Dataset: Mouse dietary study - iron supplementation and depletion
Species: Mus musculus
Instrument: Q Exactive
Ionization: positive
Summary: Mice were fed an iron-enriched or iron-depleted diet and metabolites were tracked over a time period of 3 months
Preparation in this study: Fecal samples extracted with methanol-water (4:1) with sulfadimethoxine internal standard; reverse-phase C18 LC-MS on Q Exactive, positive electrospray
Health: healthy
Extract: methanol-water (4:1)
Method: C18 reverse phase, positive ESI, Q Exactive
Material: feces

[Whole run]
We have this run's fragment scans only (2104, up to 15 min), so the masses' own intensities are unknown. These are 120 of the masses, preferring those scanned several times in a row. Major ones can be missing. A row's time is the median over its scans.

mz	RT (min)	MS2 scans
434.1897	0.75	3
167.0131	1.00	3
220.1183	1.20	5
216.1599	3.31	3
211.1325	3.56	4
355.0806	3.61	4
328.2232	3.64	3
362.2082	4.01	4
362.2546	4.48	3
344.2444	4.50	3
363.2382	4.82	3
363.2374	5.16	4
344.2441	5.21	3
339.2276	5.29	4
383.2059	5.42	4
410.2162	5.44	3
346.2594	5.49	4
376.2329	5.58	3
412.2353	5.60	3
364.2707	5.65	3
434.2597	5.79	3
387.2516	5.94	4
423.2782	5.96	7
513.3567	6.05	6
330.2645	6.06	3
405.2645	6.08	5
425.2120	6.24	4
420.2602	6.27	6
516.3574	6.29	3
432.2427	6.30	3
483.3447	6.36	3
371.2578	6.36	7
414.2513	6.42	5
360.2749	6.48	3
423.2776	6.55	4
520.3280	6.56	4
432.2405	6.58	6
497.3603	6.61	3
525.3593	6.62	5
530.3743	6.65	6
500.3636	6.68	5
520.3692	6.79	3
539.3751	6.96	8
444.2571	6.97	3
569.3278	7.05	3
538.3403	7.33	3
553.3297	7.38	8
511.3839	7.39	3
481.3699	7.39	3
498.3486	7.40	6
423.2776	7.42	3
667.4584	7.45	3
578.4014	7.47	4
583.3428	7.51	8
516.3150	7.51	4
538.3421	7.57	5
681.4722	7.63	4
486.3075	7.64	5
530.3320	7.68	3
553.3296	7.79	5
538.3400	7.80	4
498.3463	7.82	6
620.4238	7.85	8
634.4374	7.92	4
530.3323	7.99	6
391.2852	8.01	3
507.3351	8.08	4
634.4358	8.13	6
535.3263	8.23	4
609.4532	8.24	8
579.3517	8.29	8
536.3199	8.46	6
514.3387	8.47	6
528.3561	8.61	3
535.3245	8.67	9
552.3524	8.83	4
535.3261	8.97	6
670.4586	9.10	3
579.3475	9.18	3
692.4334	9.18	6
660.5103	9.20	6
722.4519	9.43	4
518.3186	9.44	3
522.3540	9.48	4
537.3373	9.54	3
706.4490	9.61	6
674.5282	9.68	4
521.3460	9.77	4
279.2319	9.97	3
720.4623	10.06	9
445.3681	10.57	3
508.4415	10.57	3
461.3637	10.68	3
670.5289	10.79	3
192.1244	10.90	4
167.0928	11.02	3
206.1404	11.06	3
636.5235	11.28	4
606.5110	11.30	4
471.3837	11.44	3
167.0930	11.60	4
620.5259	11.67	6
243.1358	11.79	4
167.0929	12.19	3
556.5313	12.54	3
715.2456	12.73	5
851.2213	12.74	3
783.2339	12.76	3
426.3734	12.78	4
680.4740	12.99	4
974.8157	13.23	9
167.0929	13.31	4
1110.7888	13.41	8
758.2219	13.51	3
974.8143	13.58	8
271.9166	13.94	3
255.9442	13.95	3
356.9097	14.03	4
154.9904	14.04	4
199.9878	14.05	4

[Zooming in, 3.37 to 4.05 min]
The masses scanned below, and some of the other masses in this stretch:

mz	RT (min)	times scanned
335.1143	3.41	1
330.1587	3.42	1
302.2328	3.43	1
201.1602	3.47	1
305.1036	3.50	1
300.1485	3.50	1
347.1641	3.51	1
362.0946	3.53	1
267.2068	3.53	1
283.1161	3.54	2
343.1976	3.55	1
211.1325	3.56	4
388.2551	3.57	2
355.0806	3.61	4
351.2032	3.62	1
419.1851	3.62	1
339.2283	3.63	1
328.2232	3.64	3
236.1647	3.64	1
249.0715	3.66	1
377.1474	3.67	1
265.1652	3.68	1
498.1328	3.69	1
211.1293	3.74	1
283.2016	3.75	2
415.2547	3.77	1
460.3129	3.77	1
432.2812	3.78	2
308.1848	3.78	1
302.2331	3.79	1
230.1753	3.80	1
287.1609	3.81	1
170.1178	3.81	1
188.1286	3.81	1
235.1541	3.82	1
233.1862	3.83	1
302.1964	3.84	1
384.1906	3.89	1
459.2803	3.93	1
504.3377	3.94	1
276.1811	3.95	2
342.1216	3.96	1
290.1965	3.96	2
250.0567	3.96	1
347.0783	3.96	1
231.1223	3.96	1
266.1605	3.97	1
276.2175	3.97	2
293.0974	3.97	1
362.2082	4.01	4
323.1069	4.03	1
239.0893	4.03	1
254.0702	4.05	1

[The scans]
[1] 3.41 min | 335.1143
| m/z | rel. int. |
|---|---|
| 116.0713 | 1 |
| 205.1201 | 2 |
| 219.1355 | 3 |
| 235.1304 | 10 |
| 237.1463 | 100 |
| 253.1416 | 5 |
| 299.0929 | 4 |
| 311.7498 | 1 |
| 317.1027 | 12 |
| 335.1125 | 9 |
Ranked ion formulas (unconfirmed): C9H25N2O7P2+ 0.17. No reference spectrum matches.

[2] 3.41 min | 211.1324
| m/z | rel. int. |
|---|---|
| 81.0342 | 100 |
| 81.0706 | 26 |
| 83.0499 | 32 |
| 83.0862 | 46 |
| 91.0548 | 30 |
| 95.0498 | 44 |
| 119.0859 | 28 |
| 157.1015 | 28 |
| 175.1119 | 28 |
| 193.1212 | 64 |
The ion is C12H19O3+. (p = 1.00).
Candidates for C12H18O3 [M+H]+, with the chance of each: 2-furan-octanoic acid, O=C(O)CCCCCCCc1ccco1, p=0.45; other, p=0.55
Assigned peaks: 81.0342 C5H5O+; 81.0706 C6H9+; 83.0499 C5H7O+; 83.0862 C6H11+; 91.0548 C7H7+; 95.0498 C6H7O+; 119.0859 C9H11+ (loss of C3H8O3); 157.1015 C12H13+ (loss of 3 H2O); 175.1119 C12H15O+ (loss of 2 H2O)

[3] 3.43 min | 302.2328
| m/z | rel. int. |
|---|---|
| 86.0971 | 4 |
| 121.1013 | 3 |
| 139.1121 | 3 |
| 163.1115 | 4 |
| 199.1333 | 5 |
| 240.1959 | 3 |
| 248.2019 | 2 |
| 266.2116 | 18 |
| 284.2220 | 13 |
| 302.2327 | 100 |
C16H32NO4+; most likely C16H31NO4 as [M+H]+. No structure assigned. (p = 0.92).
Assigned peaks: 86.0971 C5H12N+; 121.1013 C9H13+; 139.1121 C9H15O+; 163.1115 C11H15O+; 199.1333 C11H19O3+; 240.1959 C14H26NO2+ (loss of C2H6O2); 248.2019 C16H26NO+ (loss of 3 H2O); 266.2116 C16H28NO2+ (loss of 2 H2O); 284.2220 C16H30NO3+ (loss of H2O); 302.2327 precursor

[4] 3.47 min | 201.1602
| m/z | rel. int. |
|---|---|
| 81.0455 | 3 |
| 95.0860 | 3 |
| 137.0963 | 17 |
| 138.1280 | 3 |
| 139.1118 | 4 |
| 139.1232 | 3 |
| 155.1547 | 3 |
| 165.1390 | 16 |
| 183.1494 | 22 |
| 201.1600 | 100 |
The ion is C10H21N2O2+. (p = 0.92).
Assigned peaks: 81.0455 C4H5N2+; 95.0860 C7H11+; 137.0963 C9H13O+; 138.1280 C9H16N+ (loss of CH5NO2); 139.1118 C9H15O+ (loss of CH6N2O); 139.1232 C8H15N2+ (loss of C2H6O2); 155.1547 C9H19N2+ (loss of CH2O2); 165.1390 C10H17N2+ (loss of 2 H2O); 183.1494 C10H19N2O+ (loss of H2O); 201.1600 precursor

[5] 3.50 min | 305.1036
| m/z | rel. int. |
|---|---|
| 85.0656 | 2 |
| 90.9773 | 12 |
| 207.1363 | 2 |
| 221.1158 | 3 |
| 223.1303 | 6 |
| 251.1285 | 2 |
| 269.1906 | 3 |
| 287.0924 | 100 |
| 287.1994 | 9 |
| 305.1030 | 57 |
C11H22NaO6S+; most likely C11H22O6S as [M+Na]+. No structure assigned. (p = 0.96).
Assigned peaks: 223.1303 C11H20NaO3+ (loss of H2O3S); 287.0924 C11H20NaO5S+ (loss of H2O); 305.1030 precursor

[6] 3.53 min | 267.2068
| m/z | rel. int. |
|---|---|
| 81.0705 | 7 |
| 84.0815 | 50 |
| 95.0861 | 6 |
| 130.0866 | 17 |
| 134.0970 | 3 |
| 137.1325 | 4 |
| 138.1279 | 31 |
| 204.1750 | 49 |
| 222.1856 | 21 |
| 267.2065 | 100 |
The ion is C15H27N2O2+. (p = 0.99). Likely class: Carboxylic acids and derivatives.
Assigned peaks: 81.0705 C6H9+; 84.0815 C5H10N+; 95.0861 C7H11+; 130.0866 C6H12NO2+; 134.0970 C9H12N+; 137.1325 C10H17+; 138.1279 C9H16N+; 204.1750 C14H22N+ (loss of CH5NO2); 222.1856 C14H24NO+ (loss of CH3NO); 267.2065 precursor

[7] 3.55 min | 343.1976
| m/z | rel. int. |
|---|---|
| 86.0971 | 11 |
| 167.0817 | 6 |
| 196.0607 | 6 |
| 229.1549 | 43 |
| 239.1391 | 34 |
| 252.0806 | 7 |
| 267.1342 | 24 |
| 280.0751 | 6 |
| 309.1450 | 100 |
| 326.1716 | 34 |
Tentative composition C15H27N4O5+. (p = 0.77).
Assigned peaks: 86.0971 C5H12N+; 167.0817 C8H11N2O2+; 196.0607 C9H10NO4+; 229.1549 C11H21N2O3+; 239.1391 C12H19N2O3+; 267.1342 C13H19N2O4+ (loss of C2H8N2O); 326.1716 C15H24N3O5+ (loss of NH3)

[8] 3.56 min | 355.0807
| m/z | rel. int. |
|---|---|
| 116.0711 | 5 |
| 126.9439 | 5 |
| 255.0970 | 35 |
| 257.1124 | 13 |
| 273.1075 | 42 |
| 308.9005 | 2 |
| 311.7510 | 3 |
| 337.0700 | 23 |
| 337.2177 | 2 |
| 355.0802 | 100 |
Neutral losses: H2O to 337.0700. By mass alone: 116.0711 C5H10NO2+. Ranked ion formulas (unconfirmed): C11H19N2O9S+ 0.40. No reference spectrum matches.

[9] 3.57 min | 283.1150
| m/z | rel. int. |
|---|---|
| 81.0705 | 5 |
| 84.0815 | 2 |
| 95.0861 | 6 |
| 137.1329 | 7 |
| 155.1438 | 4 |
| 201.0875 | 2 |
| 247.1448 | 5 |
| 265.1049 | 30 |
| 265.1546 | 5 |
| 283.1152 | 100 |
Neutral losses: H2O to 265.1049. Ranked ion formulas (unconfirmed): C10H23N2O3S2+ 0.58; C12H20NaO6+ 0.17. Top candidate: [M+H]+ of C10H22N2O3S2. If C10H23N2O3S2+: peaks explained: 265.1049 C10H21N2O2S2+, 155.1438 C10H19O+, 137.1329 C10H17+, 95.0861 C7H11+, 84.0815 C5H10N+, 81.0705 C6H9+. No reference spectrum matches.

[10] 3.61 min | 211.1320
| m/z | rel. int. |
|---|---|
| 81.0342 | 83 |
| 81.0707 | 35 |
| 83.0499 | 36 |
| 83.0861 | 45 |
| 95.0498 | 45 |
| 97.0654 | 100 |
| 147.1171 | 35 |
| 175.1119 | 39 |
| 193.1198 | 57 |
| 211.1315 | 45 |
Tentative composition C12H19O3+. A better scan would help confirm this. (p = 0.83).
Candidates for C12H18O3 [M+H]+, with the chance of each: 2-furan-octanoic acid, O=C(O)CCCCCCCc1ccco1, p=0.34; other, p=0.66
Assigned peaks: 81.0342 C5H5O+; 81.0707 C6H9+; 83.0499 C5H7O+; 83.0861 C6H11+; 95.0498 C6H7O+; 97.0654 C6H9O+; 147.1171 C11H15+ (loss of CH2O2 + H2O); 175.1119 C12H15O+ (loss of 2 H2O); 211.1315 precursor

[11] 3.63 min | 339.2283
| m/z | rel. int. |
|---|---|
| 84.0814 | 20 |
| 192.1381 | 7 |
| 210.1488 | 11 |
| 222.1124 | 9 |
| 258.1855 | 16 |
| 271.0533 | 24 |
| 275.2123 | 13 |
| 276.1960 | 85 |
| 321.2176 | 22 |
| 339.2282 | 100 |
The ion is C18H31N2O4+. (p = 0.99). Likely class: Carboxylic acids and derivatives.
Assigned peaks: 84.0814 C5H10N+; 192.1381 C12H18NO+; 210.1488 C12H20NO2+; 222.1124 C12H16NO3+; 258.1855 C17H24NO+; 275.2123 C17H27N2O+ (loss of CH2O2 + H2O); 276.1960 C17H26NO2+ (loss of CH5NO2); 321.2176 C18H29N2O3+ (loss of H2O); 339.2282 precursor

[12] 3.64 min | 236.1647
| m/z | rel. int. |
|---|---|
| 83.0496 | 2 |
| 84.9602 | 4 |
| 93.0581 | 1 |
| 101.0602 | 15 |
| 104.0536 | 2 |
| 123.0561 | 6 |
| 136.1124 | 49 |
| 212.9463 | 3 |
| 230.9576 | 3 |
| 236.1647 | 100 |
The ion is C14H22NO2+. (p = 1.00).
Assigned peaks: 101.0602 C5H9O2+; 136.1124 C9H14N+; 236.1647 precursor

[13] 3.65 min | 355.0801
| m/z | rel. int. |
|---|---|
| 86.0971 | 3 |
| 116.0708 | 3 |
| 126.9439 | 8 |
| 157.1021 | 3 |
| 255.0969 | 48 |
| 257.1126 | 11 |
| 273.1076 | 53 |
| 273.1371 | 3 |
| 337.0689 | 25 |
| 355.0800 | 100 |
By mass alone: 116.0708 C5H10NO2+, 86.0971 C5H12N+. No formula scored well. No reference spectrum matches.

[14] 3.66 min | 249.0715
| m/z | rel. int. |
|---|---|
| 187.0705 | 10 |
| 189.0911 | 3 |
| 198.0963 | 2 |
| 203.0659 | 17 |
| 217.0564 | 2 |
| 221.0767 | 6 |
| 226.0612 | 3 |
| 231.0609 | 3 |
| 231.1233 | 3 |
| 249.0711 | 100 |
Neutral losses: H2O to 231.0609, CO to 221.0767, CH2O2 to 203.0659. No formula scored well. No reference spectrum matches.

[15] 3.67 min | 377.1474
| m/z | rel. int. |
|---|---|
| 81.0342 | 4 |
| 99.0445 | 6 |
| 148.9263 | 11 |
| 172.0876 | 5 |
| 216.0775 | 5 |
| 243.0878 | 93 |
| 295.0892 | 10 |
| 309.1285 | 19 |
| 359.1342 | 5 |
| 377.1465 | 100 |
Level 3: C17H20N4O6 | [M+H]+ | Riboflavin or isomer | Cc1cc2nc3c(=O)[nH]c(=O)nc-3n(CC(O)C(O)C(O)CO)c2cc1C. Belongs to Organoheterocyclic compounds > Pteridines and derivatives.
Assigned peaks: 81.0342 C5H5O+; 99.0445 C5H7O2+; 172.0876 C10H10N3+; 216.0775 C11H10N3O2+; 377.1465 precursor

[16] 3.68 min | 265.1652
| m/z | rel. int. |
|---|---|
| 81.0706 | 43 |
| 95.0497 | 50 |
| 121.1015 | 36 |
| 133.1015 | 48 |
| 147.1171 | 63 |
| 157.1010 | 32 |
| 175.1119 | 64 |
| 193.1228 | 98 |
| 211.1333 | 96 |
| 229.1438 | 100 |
C12H25O6+; most likely C12H24O6 as [M+H]+. No structure assigned. (p = 0.99).
Candidates for C12H24O6 [M+H]+, with the chance of each: O=C(O)CCCCCCCC(O)C(O)C(O)CO (in silico), p=0.12; other, p=0.88
Assigned peaks: 81.0706 C6H9+; 95.0497 C6H7O+; 121.1015 C9H13+; 133.1015 C10H13+; 147.1171 C11H15+; 175.1119 C12H15O+; 193.1228 C12H17O2+; 211.1333 C12H19O3+ (loss of 3 H2O); 229.1438 C12H21O4+ (loss of 2 H2O)

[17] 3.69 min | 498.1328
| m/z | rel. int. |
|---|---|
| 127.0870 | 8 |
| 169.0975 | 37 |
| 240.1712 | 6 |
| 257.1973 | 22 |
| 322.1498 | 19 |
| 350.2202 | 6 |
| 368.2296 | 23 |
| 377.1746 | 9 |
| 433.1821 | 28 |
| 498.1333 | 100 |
No formula scored well. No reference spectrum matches.

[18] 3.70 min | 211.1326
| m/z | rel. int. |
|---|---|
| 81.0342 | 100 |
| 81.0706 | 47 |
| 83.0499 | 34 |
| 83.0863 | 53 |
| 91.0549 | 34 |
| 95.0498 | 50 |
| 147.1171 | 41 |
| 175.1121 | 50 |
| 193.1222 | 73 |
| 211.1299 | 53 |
Neutral losses: H2O to 193.1222, 2 H2O to 175.1121, CH2O2 + H2O to 147.1171. By mass alone: 147.1171 C11H15+, 95.0498 C6H7O+, 91.0549 C7H7+, 83.0863 C6H11+, 83.0499 C5H7O+, 81.0706 C6H9+, 81.0342 C5H5O+. Commonly read as 91.0549 (benzyl or tropylium), though other structures fit. No formula scored well. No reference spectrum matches.

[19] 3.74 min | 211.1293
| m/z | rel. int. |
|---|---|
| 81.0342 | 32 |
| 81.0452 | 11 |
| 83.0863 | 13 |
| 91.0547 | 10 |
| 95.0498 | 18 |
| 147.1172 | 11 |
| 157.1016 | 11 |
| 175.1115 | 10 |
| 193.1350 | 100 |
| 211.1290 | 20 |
By mass alone: 83.0863 C6H11+. No formula scored well. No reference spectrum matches.

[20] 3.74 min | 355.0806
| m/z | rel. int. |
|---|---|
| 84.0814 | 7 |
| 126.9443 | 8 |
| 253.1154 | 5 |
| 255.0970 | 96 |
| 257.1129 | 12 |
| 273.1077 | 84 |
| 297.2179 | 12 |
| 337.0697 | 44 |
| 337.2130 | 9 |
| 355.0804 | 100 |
Neutral losses: H2O to 337.0697. By mass alone: 84.0814 C5H10N+. Ranked ion formulas (unconfirmed): C11H19N2O9S+ 0.47. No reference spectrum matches.

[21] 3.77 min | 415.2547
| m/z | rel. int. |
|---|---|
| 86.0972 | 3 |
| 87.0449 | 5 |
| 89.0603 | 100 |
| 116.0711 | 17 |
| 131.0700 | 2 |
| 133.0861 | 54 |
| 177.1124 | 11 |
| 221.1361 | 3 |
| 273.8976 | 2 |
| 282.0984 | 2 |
The ion is C18H39O10+. (p = 1.00). Likely class: Organooxygen compounds.
Assigned peaks: 87.0449 C4H7O2+; 89.0603 C4H9O2+; 133.0861 C6H13O3+; 177.1124 C8H17O4+

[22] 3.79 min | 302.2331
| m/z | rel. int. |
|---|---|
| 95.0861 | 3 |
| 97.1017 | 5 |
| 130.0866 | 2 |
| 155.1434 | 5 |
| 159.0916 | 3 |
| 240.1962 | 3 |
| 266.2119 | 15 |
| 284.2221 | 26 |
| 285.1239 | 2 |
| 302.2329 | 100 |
C16H32NO4+; most likely C16H31NO4 as [M+H]+. No structure assigned. (p = 0.81).
Assigned peaks: 95.0861 C7H11+; 97.1017 C7H13+; 130.0866 C6H12NO2+; 155.1434 C10H19O+; 240.1962 C14H26NO2+ (loss of C2H6O2); 266.2119 C16H28NO2+ (loss of 2 H2O); 284.2221 C16H30NO3+ (loss of H2O); 302.2329 precursor

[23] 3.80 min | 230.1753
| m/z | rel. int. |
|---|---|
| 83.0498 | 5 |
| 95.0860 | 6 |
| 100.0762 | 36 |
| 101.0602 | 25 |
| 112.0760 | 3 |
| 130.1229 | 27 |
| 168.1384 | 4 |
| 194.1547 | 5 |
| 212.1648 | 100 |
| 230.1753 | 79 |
The ion is C12H24NO3+. (p = 1.00).
Assigned peaks: 83.0498 C5H7O+; 95.0860 C7H11+; 100.0762 C5H10NO+; 101.0602 C5H9O2+; 130.1229 C7H16NO+; 194.1547 C12H20NO+ (loss of 2 H2O); 212.1648 C12H22NO2+ (loss of H2O); 230.1753 precursor

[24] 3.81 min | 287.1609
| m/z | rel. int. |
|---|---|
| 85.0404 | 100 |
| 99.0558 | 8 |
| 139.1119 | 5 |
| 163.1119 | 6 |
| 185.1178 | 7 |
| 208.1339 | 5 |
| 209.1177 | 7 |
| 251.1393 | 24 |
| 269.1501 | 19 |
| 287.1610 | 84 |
Tentative composition C13H23N2O5+. (p = 0.72).
Assigned peaks: 85.0404 C3H5N2O+; 99.0558 C4H7N2O+; 139.1119 C9H15O+; 163.1119 C11H15O+; 185.1178 C10H17O3+; 208.1339 C12H18NO2+ (loss of CH5NO3); 209.1177 C12H17O3+ (loss of CH6N2O2); 251.1393 C13H19N2O3+ (loss of 2 H2O); 269.1501 C13H21N2O4+ (loss of H2O); 287.1610 precursor

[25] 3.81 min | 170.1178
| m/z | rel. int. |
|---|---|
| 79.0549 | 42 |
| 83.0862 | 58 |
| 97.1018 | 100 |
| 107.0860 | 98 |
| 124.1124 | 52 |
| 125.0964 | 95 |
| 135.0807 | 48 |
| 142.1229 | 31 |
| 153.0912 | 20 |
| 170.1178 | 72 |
The ion is C9H16NO2+. (p = 1.00).
Assigned peaks: 79.0549 C6H7+ (loss of C3H9NO2); 83.0862 C6H11+ (loss of C3H5NO2); 97.1018 C7H13+ (loss of C2H3NO2); 107.0860 C8H11+ (loss of CH5NO2); 124.1124 C8H14N+ (loss of CH2O2); 125.0964 C8H13O+ (loss of CH3NO); 135.0807 C9H11O+ (loss of H2O + NH3); 142.1229 C8H16NO+ (loss of CO); 153.0912 C9H13O2+ (loss of NH3); 170.1178 precursor

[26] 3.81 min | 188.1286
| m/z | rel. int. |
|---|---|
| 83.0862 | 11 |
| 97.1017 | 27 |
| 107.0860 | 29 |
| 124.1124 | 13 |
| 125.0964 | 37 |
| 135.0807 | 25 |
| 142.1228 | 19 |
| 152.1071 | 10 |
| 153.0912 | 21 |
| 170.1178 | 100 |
C9H18NO3+; most likely C9H17NO3 as [M+H]+. No structure assigned. (p = 0.98). Likely class: Fatty Acyls.
Candidates for C9H17NO3 [M+H]+, with the chance of each: 9-amino-9-oxononanoic acid, NC(=O)CCCCCCCC(=O)O, p=0.33; 8-amino-7-oxononanoic acid, CC(N)C(=O)CCCCCC(=O)O, p=0.07; 8-amino-2-methyl-8-oxooctanoic acid, CC(CCCCCC(N)=O)C(=O)O, p=0.05; other, p=0.55
Assigned peaks: 83.0862 C6H11+; 97.1017 C7H13+ (loss of C2H5NO3); 107.0860 C8H11+; 124.1124 C8H14N+ (loss of CH2O2 + H2O); 125.0964 C8H13O+ (loss of CH5NO2); 135.0807 C9H11O+ (loss of 2 H2O + NH3); 142.1228 C8H16NO+ (loss of CH2O2); 152.1071 C9H14NO+ (loss of 2 H2O); 153.0912 C9H13O2+ (loss of H2O + NH3); 170.1178 C9H16NO2+ (loss of H2O)

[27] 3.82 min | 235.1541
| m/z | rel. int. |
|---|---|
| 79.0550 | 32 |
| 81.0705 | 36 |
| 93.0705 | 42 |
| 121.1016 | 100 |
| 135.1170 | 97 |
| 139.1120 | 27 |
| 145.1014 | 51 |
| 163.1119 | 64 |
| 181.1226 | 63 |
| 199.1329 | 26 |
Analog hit: FA 13:1;O3 | [M+H]+ | delta -26.0157 | -C2H2. So [M+H]+ of C11H22O5. The link is tentative.
Assigned peaks: 79.0550 C6H7+; 81.0705 C6H9+; 93.0705 C7H9+; 121.1016 C9H13+; 135.1170 C10H15+; 139.1120 C9H15O+; 145.1014 C11H13+; 163.1119 C11H15O+; 181.1226 C11H17O2+ (loss of 3 H2O); 199.1329 C11H19O3+ (loss of 2 H2O)

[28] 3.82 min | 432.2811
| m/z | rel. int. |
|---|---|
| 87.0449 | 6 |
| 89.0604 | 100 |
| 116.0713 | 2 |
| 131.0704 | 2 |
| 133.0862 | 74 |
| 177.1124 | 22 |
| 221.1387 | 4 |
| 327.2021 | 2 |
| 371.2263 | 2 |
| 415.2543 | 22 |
[M+NH4]+ of C18H38O10, probably Nonaethylene glycol, OCCOCCOCCOCCOCCOCCOCCOCCOCCO. (p = 0.88). Likely class: Organooxygen compounds.
Candidates for C18H38O10 [M+NH4]+, with the chance of each: Nonaethylene glycol, OCCOCCOCCOCCOCCOCCOCCOCCOCCO, p=0.88; other, p=0.12
Assigned peaks: 87.0449 C4H7O2+; 89.0604 C4H9O2+; 133.0862 C6H13O3+; 177.1124 C8H17O4+; 415.2543 C18H39O10+ (loss of NH3)

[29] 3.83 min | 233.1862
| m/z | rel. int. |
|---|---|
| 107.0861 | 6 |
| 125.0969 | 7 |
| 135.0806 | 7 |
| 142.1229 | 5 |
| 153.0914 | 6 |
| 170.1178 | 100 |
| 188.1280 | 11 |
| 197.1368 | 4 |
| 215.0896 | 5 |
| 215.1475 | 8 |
C11H25N2O3+; most likely C11H21NO3 as [M+NH4]+. No structure assigned. (p = 0.85).
Candidates for C11H21NO3 [M+NH4]+, with the chance of each: ethyl 9-amino-9-oxononanoate, CCOC(=O)CCCCCCCC(N)=O, p=0.11; other, p=0.89
Assigned peaks: 107.0861 C8H11+; 125.0969 C8H13O+; 142.1229 C8H16NO+ (loss of C3H9NO2); 170.1178 C9H16NO2+; 188.1280 C9H18NO3+ (loss of C2H7N)

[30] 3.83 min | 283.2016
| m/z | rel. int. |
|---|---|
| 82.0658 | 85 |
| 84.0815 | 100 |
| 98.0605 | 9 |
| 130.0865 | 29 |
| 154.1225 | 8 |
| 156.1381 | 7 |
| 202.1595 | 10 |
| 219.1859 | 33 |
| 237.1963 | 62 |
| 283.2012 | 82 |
The ion is C15H27N2O3+. (p = 0.96). Likely class: Carboxylic acids and derivatives.
Assigned peaks: 82.0658 C5H8N+; 84.0815 C5H10N+; 98.0605 C5H8NO+; 130.0865 C6H12NO2+; 154.1225 C9H16NO+; 156.1381 C9H18NO+; 202.1595 C14H20N+; 219.1859 C14H23N2+ (loss of CH2O2 + H2O); 237.1963 C14H25N2O+ (loss of CH2O2); 283.2012 precursor

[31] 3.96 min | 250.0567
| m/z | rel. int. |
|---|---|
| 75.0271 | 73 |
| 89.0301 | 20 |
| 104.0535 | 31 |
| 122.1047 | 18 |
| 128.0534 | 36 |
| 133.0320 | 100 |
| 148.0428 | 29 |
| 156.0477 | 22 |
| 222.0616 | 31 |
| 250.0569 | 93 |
Best formula C9H15NO3S2 as [M+H]+; not identified further.
Assigned peaks: 75.0271 C3H7S+; 104.0535 C4H10NS+; 128.0534 C6H10NS+; 133.0320 C5H9O2S+; 148.0428 C5H10NO2S+; 156.0477 C7H10NOS+ (loss of C2H6O2S); 222.0616 C8H16NO2S2+ (loss of CO); 250.0569 precursor

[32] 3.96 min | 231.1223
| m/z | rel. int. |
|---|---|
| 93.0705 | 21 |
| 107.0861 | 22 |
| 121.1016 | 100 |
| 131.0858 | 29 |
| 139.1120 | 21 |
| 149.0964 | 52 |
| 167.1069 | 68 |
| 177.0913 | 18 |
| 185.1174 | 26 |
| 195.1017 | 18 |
The ion is C11H19O5+. (p = 0.99).
Assigned peaks: 93.0705 C7H9+; 107.0861 C8H11+; 121.1016 C9H13+; 131.0858 C10H11+; 139.1120 C9H15O+ (loss of C2H4O4); 149.0964 C10H13O+; 167.1069 C10H15O2+ (loss of CH2O2 + H2O); 177.0913 C11H13O2+ (loss of 3 H2O); 185.1174 C10H17O3+ (loss of CH2O2); 195.1017 C11H15O3+ (loss of 2 H2O)

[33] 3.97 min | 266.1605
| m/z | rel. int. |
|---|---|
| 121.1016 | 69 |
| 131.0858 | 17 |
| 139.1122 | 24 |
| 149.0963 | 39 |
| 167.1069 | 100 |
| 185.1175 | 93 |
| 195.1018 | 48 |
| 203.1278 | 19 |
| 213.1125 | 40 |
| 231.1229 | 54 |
[M+NH4]+ of C11H20O6; a weak lead is 2,3-dihydroxyundecanedioic acid, O=C(O)CCCCCCCC(O)C(O)C(=O)O or something close to it. (p = 0.51).
Candidates for C11H20O6 [M+NH4]+, with the chance of each: 2,3-dihydroxyundecanedioic acid, O=C(O)CCCCCCCC(O)C(O)C(=O)O, p=0.24; other, p=0.76
Assigned peaks: 121.1016 C9H13+; 131.0858 C10H11+; 139.1122 C9H15O+; 149.0963 C10H13O+; 167.1069 C10H15O2+; 185.1175 C10H17O3+; 195.1018 C11H15O3+; 203.1278 C10H19O4+ (loss of CH5NO2); 213.1125 C11H17O4+ (loss of 2 H2O + NH3); 231.1229 C11H19O5+ (loss of H2O + NH3)

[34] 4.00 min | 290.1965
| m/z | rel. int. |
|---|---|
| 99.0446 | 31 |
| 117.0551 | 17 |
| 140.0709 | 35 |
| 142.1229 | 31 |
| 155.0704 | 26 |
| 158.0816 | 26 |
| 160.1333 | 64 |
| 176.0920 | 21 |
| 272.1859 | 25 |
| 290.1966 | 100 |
C14H28NO5+; most likely C14H27NO5 as [M+H]+. No structure assigned. (p = 0.73).
Assigned peaks: 99.0446 C5H7O2+; 117.0551 C5H9O3+; 140.0709 C7H10NO2+; 142.1229 C8H16NO+; 155.0704 C8H11O3+; 158.0816 C7H12NO3+; 160.1333 C8H18NO2+; 176.0920 C7H14NO4+; 272.1859 C14H26NO4+ (loss of H2O); 290.1966 precursor

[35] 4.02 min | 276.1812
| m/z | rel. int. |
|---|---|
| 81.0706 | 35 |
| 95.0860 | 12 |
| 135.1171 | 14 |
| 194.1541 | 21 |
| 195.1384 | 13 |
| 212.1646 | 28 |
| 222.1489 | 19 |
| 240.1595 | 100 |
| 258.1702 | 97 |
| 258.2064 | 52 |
C13H26NO5+; most likely C13H25NO5 as [M+H]+. No structure assigned. (p = 0.89).
Assigned peaks: 81.0706 C6H9+; 95.0860 C7H11+; 135.1171 C10H15+; 194.1541 C12H20NO+; 195.1384 C12H19O2+; 212.1646 C12H22NO2+ (loss of CH2O2 + H2O); 222.1489 C13H20NO2+ (loss of 3 H2O); 240.1595 C13H22NO3+ (loss of 2 H2O); 258.1702 C13H24NO4+ (loss of H2O)

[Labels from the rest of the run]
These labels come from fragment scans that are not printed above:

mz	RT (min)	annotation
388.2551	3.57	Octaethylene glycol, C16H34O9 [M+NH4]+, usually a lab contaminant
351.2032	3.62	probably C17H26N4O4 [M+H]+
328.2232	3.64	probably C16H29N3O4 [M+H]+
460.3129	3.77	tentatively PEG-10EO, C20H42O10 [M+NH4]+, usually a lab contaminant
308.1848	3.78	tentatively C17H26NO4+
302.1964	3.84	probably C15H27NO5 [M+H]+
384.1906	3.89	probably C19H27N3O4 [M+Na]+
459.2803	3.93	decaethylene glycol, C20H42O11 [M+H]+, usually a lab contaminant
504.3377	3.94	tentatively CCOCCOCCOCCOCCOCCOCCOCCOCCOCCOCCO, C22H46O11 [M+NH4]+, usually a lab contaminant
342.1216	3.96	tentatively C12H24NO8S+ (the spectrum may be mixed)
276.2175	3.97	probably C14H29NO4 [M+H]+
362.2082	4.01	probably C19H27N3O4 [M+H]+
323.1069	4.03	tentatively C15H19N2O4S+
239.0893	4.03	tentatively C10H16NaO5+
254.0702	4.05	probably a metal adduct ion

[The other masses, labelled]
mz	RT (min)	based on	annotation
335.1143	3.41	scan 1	unassigned
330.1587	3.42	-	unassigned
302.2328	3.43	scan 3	probably C16H31NO4 [M+H]+
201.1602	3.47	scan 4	C10H21N2O2+
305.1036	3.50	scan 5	probably C11H22O6S [M+Na]+
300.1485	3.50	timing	probably [M+NH4]+ of the molecule that gives 305.1036 (C11H22O6S)
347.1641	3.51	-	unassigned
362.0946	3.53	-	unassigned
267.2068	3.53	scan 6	C15H27N2O2+
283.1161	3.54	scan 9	unassigned
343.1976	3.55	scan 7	tentatively C15H27N4O5+
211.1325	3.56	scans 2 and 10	C12H19O3+
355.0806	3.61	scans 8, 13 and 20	unassigned
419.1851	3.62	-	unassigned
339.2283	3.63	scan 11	C18H31N2O4+
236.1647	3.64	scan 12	C14H22NO2+
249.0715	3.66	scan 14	unassigned
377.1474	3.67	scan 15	tentatively Riboflavin or an isomer, C17H20N4O6 [M+H]+
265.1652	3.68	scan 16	probably C12H24O6 [M+H]+
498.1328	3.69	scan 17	unassigned
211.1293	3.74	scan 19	unassigned
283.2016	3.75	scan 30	C15H27N2O3+
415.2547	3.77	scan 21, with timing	probably [M+H]+ of the molecule that gives 432.2812 (likely Nonaethylene glycol), usually a lab contaminant
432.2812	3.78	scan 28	likely Nonaethylene glycol, C18H38O10 [M+NH4]+, usually a lab contaminant
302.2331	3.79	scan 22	probably C16H31NO4 [M+H]+
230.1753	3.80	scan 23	C12H24NO3+
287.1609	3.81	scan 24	tentatively C13H23N2O5+
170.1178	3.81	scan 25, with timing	probably [M+H-H2O]+ of the molecule that gives 188.1286 (C9H17NO3)
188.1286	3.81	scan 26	probably C9H17NO3 [M+H]+
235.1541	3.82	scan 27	probably C11H22O5 [M+H]+
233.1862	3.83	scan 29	probably C11H21NO3 [M+NH4]+
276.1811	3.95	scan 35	probably C13H25NO5 [M+H]+
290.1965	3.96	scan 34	probably C14H27NO5 [M+H]+
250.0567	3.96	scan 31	probably C9H15NO3S2 [M+H]+
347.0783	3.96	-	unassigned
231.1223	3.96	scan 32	C11H19O5+
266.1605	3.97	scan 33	tentatively 2,3-dihydroxyundecanedioic acid or an isomer, C11H20O6 [M+NH4]+
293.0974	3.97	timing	probably [M+2Na-H]+ of the molecule that gives 266.1605 (tentatively 2,3-dihydroxyundecanedioic acid or an isomer)

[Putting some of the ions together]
- At 3.50 min, 2 masses probably come from one molecule, C11H22O6S: 305.1036 [M+Na]+ and 300.1485 [M+NH4]+.
- At 3.78 min, 2 masses probably come from one molecule, likely Nonaethylene glycol (C18H38O10), usually a lab contaminant: 432.2812 [M+NH4]+ and 415.2547 [M+H]+.
- At 3.81 min, 2 masses probably come from one molecule, C9H17NO3: 188.1286 [M+H]+ and 170.1178 [M+H-H2O]+.
- At 3.97 min, 2 masses probably come from one molecule, tentatively 2,3-dihydroxyundecanedioic acid or an isomer (C11H20O6): 266.1605 [M+NH4]+ and 293.0974 [M+2Na-H]+.